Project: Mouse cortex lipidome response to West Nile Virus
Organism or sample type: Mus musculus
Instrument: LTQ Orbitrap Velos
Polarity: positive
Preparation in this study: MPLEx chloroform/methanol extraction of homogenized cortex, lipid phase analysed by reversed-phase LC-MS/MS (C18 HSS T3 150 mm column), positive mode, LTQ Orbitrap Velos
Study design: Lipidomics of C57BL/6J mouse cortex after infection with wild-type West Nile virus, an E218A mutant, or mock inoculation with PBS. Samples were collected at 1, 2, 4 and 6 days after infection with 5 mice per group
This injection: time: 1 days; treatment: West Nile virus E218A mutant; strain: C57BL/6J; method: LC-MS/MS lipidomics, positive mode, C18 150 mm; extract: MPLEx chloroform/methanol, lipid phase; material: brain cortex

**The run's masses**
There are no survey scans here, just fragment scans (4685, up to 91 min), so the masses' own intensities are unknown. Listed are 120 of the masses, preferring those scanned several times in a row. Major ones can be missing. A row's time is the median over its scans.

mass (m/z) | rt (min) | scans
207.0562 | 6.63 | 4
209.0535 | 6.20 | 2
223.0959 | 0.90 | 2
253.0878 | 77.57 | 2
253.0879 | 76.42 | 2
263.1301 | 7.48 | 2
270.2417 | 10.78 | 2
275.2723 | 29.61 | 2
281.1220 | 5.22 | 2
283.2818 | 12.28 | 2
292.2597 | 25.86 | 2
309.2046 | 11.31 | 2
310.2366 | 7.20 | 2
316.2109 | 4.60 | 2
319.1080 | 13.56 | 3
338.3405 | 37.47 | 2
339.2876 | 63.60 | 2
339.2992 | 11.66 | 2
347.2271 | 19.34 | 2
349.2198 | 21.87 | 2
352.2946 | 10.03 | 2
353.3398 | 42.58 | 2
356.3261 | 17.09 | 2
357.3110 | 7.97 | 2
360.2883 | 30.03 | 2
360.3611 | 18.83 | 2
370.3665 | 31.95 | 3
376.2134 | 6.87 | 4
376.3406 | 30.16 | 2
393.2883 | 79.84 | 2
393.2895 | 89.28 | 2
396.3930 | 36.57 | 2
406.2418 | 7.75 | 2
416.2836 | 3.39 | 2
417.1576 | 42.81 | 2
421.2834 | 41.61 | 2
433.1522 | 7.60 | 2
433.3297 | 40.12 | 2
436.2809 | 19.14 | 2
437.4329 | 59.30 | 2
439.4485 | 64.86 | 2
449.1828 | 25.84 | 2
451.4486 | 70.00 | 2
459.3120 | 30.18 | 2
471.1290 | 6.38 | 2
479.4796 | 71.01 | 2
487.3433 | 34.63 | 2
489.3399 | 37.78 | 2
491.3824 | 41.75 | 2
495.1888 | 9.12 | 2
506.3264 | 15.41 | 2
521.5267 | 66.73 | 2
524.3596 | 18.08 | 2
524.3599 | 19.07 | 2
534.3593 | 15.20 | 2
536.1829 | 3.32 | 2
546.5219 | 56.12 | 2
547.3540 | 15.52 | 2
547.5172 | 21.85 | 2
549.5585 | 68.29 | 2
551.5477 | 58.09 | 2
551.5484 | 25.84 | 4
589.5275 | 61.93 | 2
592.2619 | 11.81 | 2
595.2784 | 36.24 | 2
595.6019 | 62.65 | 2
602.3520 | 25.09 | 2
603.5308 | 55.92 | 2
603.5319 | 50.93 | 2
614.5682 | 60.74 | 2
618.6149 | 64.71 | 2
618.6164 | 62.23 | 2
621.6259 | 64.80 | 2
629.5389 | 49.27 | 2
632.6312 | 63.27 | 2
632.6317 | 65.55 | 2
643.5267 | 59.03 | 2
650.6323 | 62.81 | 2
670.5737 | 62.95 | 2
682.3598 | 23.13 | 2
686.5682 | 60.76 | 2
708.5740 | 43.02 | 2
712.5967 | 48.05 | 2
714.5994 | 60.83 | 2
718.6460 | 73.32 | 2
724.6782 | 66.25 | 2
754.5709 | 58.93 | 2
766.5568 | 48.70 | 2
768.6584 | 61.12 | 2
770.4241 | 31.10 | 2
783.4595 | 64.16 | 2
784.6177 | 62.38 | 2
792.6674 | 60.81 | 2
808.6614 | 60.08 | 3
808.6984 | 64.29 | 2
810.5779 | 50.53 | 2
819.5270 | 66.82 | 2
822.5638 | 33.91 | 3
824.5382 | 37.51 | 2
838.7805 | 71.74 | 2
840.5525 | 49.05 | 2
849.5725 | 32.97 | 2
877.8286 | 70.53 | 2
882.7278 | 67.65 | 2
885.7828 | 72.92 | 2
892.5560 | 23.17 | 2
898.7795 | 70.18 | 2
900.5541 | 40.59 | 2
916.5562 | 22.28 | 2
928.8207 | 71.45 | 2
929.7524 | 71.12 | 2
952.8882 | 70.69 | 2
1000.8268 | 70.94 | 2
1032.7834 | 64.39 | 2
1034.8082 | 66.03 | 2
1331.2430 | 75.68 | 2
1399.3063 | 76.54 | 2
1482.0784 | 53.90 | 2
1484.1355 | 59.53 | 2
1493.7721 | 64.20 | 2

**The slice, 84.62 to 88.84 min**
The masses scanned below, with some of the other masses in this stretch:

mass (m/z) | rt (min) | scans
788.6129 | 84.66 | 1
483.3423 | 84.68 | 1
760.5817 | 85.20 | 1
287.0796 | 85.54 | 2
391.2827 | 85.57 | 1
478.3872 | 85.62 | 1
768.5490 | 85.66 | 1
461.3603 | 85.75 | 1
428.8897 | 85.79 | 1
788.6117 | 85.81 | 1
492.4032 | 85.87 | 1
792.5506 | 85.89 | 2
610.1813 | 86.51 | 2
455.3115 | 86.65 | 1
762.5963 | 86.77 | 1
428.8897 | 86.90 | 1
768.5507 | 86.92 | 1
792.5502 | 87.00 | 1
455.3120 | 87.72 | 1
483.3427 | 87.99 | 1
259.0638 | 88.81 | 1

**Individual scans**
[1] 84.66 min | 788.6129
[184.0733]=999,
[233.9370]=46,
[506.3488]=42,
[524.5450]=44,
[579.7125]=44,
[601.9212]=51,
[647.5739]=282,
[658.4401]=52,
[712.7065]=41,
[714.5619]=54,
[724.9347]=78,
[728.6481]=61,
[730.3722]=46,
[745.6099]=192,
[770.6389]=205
[M+H]+ of PC 36:1, C44H86NO8P (rule-based lipid annotation).
Peaks: 184.0733 C5H15NO4P+; 647.5739 C38H80O5P+; 745.6099 C43H86O7P+

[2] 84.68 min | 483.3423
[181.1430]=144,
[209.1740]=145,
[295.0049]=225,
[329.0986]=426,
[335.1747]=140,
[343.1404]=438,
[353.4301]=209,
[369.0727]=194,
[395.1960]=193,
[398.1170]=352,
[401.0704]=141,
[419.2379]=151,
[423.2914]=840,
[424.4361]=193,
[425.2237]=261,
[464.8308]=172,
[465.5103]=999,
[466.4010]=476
Ion formula probably C29H48NaO4+. This ion alone may not settle the call.

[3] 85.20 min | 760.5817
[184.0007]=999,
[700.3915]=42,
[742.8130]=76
Ion formula C42H83NO8P+; adduct and structure open. Estimated probability 0.98.
Peaks: 184.0007 C3H7NO6P+

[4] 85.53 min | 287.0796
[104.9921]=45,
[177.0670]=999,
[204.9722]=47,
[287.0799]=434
Ion formula probably C9H21O6P2+. Estimated probability 0.67.
Peaks: 177.0670 C7H14O3P+; 287.0799 C9H21O6P2+ (precursor)
Candidates for C9H20O6P2 [M+H]+, with the chance of each: CCC1(COP(C)(=O)OC)COP(C)(=O)OC1, p=29%; none of these, p=71%

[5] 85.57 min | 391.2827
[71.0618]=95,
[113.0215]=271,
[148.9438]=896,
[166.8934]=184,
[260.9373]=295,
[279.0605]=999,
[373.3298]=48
Ion formula probably C24H39O4+. A better scan would help confirm this. Much of the strong signal is not assigned to this ion.

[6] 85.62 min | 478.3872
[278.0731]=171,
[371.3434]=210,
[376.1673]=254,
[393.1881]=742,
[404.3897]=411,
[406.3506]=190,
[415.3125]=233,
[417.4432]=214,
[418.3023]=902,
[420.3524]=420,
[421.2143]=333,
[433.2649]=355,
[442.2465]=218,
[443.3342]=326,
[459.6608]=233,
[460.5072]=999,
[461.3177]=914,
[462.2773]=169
Ion formula probably C29H52NO4+.

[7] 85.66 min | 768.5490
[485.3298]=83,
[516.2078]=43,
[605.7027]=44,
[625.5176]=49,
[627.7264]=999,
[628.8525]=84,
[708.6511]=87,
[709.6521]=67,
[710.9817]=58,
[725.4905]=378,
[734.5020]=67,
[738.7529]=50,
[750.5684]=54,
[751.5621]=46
Ion formula probably C43H79NO8P+. A better scan would help confirm this.

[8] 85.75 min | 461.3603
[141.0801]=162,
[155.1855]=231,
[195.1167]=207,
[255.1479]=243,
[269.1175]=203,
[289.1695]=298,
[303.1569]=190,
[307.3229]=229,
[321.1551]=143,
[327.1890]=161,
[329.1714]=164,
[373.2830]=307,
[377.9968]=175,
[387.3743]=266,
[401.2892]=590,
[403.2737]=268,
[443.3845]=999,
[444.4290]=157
Ion formula probably C29H49O4+. This ion alone may not settle the call.

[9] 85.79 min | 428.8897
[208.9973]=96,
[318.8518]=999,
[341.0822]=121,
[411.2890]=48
Ion formula C9H16Cl6O4P+; adduct and structure open. A better scan would help confirm this.

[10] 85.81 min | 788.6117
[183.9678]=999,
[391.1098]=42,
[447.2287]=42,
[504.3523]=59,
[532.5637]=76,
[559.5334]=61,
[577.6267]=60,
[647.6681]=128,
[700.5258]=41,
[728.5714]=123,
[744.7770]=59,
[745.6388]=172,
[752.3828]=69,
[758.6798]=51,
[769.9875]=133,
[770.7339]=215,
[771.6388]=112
Ion formula probably C44H87NO8P+. A better scan would help confirm this.

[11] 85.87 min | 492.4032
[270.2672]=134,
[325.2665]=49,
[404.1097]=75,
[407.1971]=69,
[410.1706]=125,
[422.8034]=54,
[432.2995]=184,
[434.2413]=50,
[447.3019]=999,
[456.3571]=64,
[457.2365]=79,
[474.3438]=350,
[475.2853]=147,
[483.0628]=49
Ion formula probably C30H54NO4+. A better scan would help confirm this. Much of the strong signal is not assigned to this ion.

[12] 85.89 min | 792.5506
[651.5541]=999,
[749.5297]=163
Ion formula probably C45H79NO8P+.

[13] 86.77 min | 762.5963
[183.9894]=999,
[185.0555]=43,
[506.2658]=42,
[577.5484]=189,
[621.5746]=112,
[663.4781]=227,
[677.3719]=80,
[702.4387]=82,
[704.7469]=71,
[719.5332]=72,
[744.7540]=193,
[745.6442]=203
Ion formula probably C42H85NO8P+.

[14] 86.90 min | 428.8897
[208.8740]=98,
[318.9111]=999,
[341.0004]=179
Ion formula C9H16Cl6O4P+; adduct and structure open. A better scan would help confirm this.

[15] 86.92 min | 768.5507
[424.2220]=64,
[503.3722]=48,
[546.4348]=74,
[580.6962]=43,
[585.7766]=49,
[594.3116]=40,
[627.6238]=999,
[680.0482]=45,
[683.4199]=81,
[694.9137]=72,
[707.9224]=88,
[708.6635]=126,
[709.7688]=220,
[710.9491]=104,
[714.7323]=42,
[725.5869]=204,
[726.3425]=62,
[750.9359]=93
Ion formula probably C43H79NO8P+.

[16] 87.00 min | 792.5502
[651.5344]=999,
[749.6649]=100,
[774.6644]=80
Fragments are those of a phosphatidylethanolamine. Mass fits PE 40:6, C45H78NO8P, as [M+H]+.
Peaks: 651.5344 C43H71O4+

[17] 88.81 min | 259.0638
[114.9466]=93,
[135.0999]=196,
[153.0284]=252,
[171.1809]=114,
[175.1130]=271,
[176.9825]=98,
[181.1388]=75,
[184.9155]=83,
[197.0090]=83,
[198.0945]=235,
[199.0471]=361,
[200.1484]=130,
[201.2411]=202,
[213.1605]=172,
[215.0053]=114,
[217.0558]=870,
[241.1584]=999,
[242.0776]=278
No confident match or formula.

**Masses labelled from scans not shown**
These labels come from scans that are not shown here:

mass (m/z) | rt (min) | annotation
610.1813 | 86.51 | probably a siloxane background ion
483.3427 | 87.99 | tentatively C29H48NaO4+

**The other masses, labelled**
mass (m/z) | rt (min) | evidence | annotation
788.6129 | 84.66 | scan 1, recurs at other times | PC 36:1, C44H86NO8P [M+H]+ (perhaps background, or a peak's tail)
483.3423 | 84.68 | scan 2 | tentatively C29H48NaO4+
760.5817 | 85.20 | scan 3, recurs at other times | C42H83NO8P+ (perhaps background, or a peak's tail)
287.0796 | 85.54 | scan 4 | tentatively C9H21O6P2+
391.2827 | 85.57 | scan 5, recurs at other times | tentatively C24H39O4+ (the spectrum may be mixed) (perhaps background, or a peak's tail)
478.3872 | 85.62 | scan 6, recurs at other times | tentatively C29H52NO4+ (perhaps background, or a peak's tail)
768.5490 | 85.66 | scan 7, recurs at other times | tentatively C43H79NO8P+ (perhaps background, or a peak's tail)
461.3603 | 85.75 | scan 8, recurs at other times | tentatively C29H49O4+ (perhaps background, or a peak's tail)
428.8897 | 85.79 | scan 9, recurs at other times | probably C9H16Cl6O4P+ (perhaps background, or a peak's tail)
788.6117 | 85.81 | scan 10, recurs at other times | tentatively C44H87NO8P+ (perhaps background, or a peak's tail)
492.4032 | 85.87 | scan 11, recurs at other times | tentatively C30H54NO4+ (the spectrum may be mixed) (perhaps background, or a peak's tail)
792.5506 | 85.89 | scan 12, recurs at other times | tentatively C45H79NO8P+ (perhaps background, or a peak's tail)
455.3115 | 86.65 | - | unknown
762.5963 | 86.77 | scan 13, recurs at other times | tentatively C42H85NO8P+ (perhaps background, or a peak's tail)
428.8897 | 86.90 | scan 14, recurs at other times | probably C9H16Cl6O4P+ (perhaps background, or a peak's tail)
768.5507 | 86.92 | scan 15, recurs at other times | tentatively C43H79NO8P+ (perhaps background, or a peak's tail)
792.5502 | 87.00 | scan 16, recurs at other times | PE 40:6, C45H78NO8P [M+H]+ (perhaps background, or a peak's tail)
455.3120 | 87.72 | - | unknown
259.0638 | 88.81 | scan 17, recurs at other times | unknown (perhaps background, or a peak's tail)